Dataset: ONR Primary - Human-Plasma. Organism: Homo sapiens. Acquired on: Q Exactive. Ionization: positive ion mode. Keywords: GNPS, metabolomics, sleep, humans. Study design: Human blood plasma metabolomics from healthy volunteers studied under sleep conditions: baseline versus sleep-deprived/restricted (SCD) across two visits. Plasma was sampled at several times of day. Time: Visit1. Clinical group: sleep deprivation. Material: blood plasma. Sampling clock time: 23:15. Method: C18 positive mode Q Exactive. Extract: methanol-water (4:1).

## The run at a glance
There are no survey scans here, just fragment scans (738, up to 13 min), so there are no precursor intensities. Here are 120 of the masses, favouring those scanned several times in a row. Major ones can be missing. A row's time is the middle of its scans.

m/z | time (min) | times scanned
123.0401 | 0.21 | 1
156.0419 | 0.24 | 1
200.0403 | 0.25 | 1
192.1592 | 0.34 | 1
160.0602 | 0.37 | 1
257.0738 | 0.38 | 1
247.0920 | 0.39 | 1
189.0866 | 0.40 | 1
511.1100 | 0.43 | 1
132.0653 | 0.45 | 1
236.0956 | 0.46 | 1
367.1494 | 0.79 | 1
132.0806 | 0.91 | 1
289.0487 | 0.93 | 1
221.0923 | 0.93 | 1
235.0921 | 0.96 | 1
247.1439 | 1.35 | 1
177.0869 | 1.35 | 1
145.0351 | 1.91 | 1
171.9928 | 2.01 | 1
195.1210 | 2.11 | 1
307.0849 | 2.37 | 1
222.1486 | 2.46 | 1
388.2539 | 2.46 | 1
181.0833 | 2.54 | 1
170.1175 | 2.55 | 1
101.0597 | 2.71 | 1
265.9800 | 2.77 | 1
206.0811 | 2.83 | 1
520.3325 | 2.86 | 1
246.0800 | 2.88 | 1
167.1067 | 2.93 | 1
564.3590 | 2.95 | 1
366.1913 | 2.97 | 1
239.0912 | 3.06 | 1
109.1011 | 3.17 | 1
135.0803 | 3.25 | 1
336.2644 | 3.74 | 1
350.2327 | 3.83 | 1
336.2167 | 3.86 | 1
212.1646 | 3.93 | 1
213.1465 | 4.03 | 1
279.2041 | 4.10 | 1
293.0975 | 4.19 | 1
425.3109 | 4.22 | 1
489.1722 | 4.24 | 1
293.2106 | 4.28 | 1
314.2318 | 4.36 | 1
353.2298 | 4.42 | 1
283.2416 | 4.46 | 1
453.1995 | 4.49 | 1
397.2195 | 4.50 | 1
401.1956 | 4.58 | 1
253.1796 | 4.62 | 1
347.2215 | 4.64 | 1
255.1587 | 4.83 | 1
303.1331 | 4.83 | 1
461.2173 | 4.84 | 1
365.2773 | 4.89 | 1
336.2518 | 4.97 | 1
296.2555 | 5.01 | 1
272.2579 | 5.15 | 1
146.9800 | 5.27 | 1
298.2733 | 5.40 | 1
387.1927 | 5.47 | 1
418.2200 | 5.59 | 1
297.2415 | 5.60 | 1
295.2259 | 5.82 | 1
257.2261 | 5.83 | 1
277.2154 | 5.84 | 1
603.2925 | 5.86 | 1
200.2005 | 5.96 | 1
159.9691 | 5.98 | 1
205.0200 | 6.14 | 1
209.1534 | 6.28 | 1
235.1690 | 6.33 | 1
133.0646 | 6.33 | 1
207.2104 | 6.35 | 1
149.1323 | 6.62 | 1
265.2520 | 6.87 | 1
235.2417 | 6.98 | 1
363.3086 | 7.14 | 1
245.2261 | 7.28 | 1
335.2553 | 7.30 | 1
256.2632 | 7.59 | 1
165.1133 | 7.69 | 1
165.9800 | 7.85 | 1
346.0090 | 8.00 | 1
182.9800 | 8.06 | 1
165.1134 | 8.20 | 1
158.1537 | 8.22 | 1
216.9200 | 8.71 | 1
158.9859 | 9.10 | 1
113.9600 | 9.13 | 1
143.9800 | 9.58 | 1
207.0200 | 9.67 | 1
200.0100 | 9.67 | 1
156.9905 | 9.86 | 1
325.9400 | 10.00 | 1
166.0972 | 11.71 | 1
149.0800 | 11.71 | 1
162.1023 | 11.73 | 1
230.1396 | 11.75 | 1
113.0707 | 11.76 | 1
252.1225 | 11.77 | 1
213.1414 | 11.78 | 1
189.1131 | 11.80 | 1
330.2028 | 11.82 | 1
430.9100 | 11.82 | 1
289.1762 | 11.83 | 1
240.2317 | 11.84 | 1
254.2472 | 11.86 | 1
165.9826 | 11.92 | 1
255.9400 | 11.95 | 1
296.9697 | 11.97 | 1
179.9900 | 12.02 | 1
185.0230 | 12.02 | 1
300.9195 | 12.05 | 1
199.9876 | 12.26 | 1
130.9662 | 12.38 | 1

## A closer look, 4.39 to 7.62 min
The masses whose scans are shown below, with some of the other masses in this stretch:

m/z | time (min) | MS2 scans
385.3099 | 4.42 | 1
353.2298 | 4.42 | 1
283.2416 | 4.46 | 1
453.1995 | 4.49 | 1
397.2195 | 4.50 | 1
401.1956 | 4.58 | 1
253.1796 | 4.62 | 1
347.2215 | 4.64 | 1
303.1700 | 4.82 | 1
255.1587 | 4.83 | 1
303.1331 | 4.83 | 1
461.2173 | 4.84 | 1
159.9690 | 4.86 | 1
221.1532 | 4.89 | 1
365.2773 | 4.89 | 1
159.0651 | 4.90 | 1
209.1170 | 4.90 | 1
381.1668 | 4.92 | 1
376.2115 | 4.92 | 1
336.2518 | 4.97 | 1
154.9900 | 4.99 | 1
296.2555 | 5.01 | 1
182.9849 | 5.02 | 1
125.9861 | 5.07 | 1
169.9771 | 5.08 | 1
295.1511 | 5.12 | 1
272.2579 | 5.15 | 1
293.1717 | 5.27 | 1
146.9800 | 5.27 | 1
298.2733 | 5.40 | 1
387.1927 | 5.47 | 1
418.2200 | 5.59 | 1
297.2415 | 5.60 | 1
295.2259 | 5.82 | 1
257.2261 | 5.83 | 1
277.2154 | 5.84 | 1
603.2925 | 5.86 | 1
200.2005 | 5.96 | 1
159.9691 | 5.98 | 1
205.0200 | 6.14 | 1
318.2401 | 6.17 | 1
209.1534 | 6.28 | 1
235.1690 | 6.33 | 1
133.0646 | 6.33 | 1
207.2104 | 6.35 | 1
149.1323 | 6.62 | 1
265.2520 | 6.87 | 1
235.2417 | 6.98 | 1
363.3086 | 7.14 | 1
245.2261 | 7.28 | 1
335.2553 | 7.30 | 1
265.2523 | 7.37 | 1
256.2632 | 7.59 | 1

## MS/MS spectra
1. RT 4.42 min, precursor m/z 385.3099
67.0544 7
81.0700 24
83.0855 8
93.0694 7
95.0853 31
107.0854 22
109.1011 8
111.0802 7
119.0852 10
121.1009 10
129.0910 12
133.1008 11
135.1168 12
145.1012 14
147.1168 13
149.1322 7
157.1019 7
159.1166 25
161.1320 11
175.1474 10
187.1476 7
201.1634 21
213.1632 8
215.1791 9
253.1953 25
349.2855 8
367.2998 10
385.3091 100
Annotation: The ion is C26H41O2+. (p = 1.00).
Peaks:
- 67.0544 C5H7+
- 81.0700 C6H9+
- 83.0855 C6H11+
- 93.0694 C7H9+
- 95.0853 C7H11+
- 107.0854 C8H11+
- 109.1011 C8H13+
- 111.0802 C7H11O+
- 119.0852 C9H11+
- 121.1009 C9H13+
- 129.0910 C7H13O2+
- 133.1008 C10H13+
- 135.1168 C10H15+
- 145.1012 C11H13+
- 147.1168 C11H15+
- 149.1322 C11H17+
- 157.1019 C12H13+
- 159.1166 C12H15+
- 161.1320 C12H17+
- 175.1474 C13H19+
- 187.1476 C14H19+
- 201.1634 C15H21+
- 213.1632 C16H21+
- 215.1791 C16H23+
- 253.1953 C19H25+
- 367.2998 C26H39O+ loss of H2O
- 385.3091 precursor

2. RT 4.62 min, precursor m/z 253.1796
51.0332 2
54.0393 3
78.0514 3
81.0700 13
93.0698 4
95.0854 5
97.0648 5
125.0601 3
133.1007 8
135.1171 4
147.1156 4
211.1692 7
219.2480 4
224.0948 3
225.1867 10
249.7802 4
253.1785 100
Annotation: The ion is C15H25O3+. (p = 0.94).
Peaks:
- 81.0700 C6H9+
- 93.0698 C7H9+
- 95.0854 C7H11+
- 97.0648 C6H9O+
- 125.0601 C7H9O2+
- 133.1007 C10H13+
- 135.1171 C10H15+
- 211.1692 C13H23O2+ loss of C2H2O
- 253.1785 precursor

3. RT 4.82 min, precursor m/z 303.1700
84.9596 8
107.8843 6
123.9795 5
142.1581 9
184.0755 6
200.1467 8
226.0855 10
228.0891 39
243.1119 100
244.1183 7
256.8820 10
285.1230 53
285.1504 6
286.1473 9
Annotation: C17H23N2O3+; most likely C17H22N2O3 as [M+H]+. No structure assigned. (p = 0.85).
Peaks:
- 184.0755 C12H10NO+
- 226.0855 C14H12NO2+
- 228.0891 C13H12N2O2+•
- 243.1119 C14H15N2O2+ loss of C3H8O

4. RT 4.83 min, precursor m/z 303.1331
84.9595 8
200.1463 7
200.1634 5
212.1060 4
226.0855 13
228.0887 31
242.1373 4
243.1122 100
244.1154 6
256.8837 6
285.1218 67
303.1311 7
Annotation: C16H19N2O4+; most likely C16H18N2O4 as [M+H]+. No structure assigned. (p = 0.76).
Chance of each structure for C16H18N2O4 [M+H]+:
- 0.07 C=CC1=C(C)C(=CC2=C(C)C(CCC(=O)O)C(=O)N2)NC1=O
- 0.05 C=CC1=C(C)C(=O)NC1=CC1=C(C)C(CCC(=O)O)C(=O)N1
- 0.88 not listed
Peaks:
- 212.1060 C14H14NO+ loss of C2H5NO3
- 226.0855 C14H12NO2+ loss of C2H7NO2
- 228.0887 C13H12N2O2+•
- 243.1122 C14H15N2O2+ loss of C2H4O2
- 303.1311 precursor

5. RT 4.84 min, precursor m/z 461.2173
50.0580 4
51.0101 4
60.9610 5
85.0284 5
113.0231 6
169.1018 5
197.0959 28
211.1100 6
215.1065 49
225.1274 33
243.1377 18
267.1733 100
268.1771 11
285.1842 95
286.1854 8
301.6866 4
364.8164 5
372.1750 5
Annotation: C25H33O8+; most likely C25H32O8 as [M+H]+. No structure assigned. (p = 0.87).
Peaks:
- 85.0284 C4H5O2+
- 113.0231 C5H5O3+
- 169.1018 C13H13+
- 197.0959 C14H13O+
- 215.1065 C14H15O2+
- 225.1274 C16H17O+
- 243.1377 C16H19O2+
- 267.1733 C19H23O+
- 285.1842 C19H25O2+

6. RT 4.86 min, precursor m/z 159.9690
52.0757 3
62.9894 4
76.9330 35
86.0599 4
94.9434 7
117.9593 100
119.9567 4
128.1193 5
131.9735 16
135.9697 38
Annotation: Likely inorganic or metal-containing ion. (p = 0.80)

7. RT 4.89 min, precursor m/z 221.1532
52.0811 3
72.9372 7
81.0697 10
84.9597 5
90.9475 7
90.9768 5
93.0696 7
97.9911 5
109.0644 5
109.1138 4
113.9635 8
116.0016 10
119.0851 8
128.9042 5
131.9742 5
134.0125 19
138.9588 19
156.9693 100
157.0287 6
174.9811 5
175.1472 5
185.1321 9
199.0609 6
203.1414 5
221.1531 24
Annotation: The ion is C14H21O2+. A better scan would help confirm this. Some main peaks are unassigned, so the spectrum may be mixed.

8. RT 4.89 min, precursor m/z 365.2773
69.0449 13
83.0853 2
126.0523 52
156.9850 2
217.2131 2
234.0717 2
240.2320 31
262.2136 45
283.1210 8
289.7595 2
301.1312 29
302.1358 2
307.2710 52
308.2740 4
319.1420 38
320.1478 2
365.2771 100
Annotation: [M+Na]+ of C19H38N2O3; probably Lauramidopropyl betaine, CCCCCCCCCCCC(=O)NCCC[N+](C)(C)CC(=O)[O-] or a near isomer. (p = 0.89).
Peaks:
- 69.0449 C3H5N2+
- 126.0523 C4H9NNaO2+
- 240.2320 C15H30NO+
- 262.2136 C15H29NNaO+
- 307.2710 C17H36N2NaO+ loss of C2H2O2
- 365.2771 precursor

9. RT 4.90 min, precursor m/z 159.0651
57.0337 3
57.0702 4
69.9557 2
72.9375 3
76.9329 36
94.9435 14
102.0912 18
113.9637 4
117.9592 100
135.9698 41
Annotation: Likely inorganic or metal-containing ion. (p = 0.80)

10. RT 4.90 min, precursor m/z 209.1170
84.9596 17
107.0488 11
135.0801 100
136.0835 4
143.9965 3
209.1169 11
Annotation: The ion is C12H17O3+. A better scan would help confirm this. (p = 0.97).
Peaks:
- 107.0488 C7H7O+
- 135.0801 C9H11O+ loss of C3H6O2
- 209.1169 precursor

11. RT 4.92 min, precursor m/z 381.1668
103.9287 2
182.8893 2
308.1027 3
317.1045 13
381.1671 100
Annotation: The ion is C21H26NaO5+. Another ion of the same compound would help confirm this.

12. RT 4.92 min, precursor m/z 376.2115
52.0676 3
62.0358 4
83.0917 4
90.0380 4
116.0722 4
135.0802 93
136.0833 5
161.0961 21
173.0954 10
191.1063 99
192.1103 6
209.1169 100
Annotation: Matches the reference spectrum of Bisphenol A (2,3-dihydroxypropyl) glycidyl ether. Formula C21H26O5, ion [M+NH4]+, structure CC(C)(c1ccc(OCC(O)CO)cc1)c1ccc(OCC2CO2)cc1. Regioisomers cannot be ruled out by MS2.
Peaks:
- 135.0802 C9H11O+
- 161.0961 C11H13O+
- 173.0954 C12H13O+
- 191.1063 C12H15O2+
- 209.1169 C12H17O3+

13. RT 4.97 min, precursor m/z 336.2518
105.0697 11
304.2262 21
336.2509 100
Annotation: Ion formula probably C20H34NO3+. A better scan would help confirm this. (p = 0.85).
Peaks:
- 105.0697 C8H9+
- 304.2262 C19H30NO2+ loss of CH4O
- 336.2509 precursor

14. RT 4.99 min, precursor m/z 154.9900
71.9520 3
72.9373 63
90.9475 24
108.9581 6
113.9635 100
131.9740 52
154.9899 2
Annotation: Likely inorganic or metal-containing ion. (p = 0.80)

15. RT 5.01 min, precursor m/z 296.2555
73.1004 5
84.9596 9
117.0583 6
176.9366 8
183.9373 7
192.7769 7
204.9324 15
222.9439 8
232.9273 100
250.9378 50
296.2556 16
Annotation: Likely inorganic or metal-containing ion. (p = 0.80)

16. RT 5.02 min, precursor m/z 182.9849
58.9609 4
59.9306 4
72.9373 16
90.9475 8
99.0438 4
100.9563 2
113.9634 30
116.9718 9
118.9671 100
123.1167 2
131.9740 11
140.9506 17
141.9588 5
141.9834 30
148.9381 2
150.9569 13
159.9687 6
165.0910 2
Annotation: Likely inorganic or metal-containing ion. (p = 0.80)

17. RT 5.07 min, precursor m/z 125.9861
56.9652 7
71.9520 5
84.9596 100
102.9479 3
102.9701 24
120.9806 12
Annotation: Reads as calcium adduct ion (CaC3H4NO2+). (p = 0.65)

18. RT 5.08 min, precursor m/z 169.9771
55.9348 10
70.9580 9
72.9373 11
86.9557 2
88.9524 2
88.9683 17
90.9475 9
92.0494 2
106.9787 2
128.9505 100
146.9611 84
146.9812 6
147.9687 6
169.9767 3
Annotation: Likely inorganic or metal-containing ion. (p = 0.80)

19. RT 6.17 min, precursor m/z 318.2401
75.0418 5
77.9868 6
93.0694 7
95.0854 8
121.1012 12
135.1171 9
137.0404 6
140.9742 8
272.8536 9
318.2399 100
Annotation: The ion is C18H33NNaO2+. Another ion of the same compound would help confirm this. (p = 0.97).
Peaks:
- 93.0694 C7H9+
- 95.0854 C7H11+
- 121.1012 C9H13+
- 135.1171 C10H15+
- 318.2399 precursor

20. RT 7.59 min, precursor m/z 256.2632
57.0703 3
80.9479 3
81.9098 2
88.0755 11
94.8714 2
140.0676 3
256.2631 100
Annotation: C16H34NO+; most likely C16H33NO as [M+H]+. No structure assigned. (p = 0.95).
Chance of each structure for C16H33NO [M+H]+:
- 0.43 4-Dodecylmorpholine, CCCCCCCCCCCCN1CCOCC1
- 0.05 Palmitamide, CCCCCCCCCCCCCCCC(N)=O
- 0.52 not listed
Peaks:
- 57.0703 C4H9+
- 88.0755 C4H10NO+
- 256.2631 precursor

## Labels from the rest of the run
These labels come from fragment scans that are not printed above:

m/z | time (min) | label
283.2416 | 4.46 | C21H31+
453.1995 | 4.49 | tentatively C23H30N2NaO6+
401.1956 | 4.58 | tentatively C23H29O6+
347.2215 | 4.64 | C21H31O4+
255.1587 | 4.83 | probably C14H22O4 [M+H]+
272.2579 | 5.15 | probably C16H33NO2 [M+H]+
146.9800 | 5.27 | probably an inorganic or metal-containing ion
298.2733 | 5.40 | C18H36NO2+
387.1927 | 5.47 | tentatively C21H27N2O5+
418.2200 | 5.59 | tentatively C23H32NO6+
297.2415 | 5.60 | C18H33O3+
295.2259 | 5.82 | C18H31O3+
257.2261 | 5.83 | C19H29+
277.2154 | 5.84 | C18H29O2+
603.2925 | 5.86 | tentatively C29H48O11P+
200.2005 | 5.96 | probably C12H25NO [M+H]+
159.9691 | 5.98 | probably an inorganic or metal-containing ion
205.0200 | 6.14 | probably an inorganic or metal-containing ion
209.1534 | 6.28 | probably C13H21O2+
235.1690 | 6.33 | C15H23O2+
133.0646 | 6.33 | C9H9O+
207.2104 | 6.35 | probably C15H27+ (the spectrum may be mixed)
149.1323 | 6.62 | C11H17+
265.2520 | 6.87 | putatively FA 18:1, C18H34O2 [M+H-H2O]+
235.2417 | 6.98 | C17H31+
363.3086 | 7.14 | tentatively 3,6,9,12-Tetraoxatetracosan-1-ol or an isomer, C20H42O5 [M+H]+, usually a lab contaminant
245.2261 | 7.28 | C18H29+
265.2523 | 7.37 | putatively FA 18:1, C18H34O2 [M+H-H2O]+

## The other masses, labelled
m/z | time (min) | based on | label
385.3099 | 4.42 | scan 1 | C26H41O2+
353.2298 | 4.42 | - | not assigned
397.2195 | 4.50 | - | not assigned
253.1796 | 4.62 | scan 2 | C15H25O3+
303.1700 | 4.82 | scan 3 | probably C17H22N2O3 [M+H]+
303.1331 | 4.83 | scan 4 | probably C16H18N2O4 [M+H]+
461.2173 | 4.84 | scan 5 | probably C25H32O8 [M+H]+
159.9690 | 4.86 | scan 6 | probably an inorganic or metal-containing ion
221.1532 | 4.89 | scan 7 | probably C14H21O2+ (the spectrum may be mixed)
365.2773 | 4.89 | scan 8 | likely Lauramidopropyl betaine or an isomer, C19H38N2O3 [M+Na]+, usually a lab contaminant
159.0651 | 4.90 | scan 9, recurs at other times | probably an inorganic or metal-containing ion (perhaps background, or a peak's tail)
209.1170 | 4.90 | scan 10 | probably C12H17O3+
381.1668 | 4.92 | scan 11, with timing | probably [M+Na]+ of the molecule that gives 376.2115 (C21H26O5), usually a lab contaminant
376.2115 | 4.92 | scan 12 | putatively Bisphenol A (2,3-dihydroxypropyl) glycidyl ether, C21H26O5 [M+NH4]+, usually a lab contaminant
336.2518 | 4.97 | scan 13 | tentatively C20H34NO3+
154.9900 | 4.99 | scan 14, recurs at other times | probably an inorganic or metal-containing ion (perhaps background, or a peak's tail)
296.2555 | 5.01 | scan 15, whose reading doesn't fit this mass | not assigned
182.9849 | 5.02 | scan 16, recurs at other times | probably an inorganic or metal-containing ion (perhaps background, or a peak's tail)
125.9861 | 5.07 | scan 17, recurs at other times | probably a calcium adduct ion (perhaps background, or a peak's tail)
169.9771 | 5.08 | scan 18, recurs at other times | probably an inorganic or metal-containing ion (perhaps background, or a peak's tail)
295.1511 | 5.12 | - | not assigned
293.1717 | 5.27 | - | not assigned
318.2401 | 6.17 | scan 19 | probably C18H33NNaO2+
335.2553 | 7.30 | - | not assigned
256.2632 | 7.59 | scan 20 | probably C16H33NO [M+H]+

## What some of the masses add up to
- At 4.92 min, 2 masses probably come from one molecule, putatively Bisphenol A (2,3-dihydroxypropyl) glycidyl ether (C21H26O5), usually a lab contaminant: 376.2115 [M+NH4]+ and 381.1668 [M+Na]+.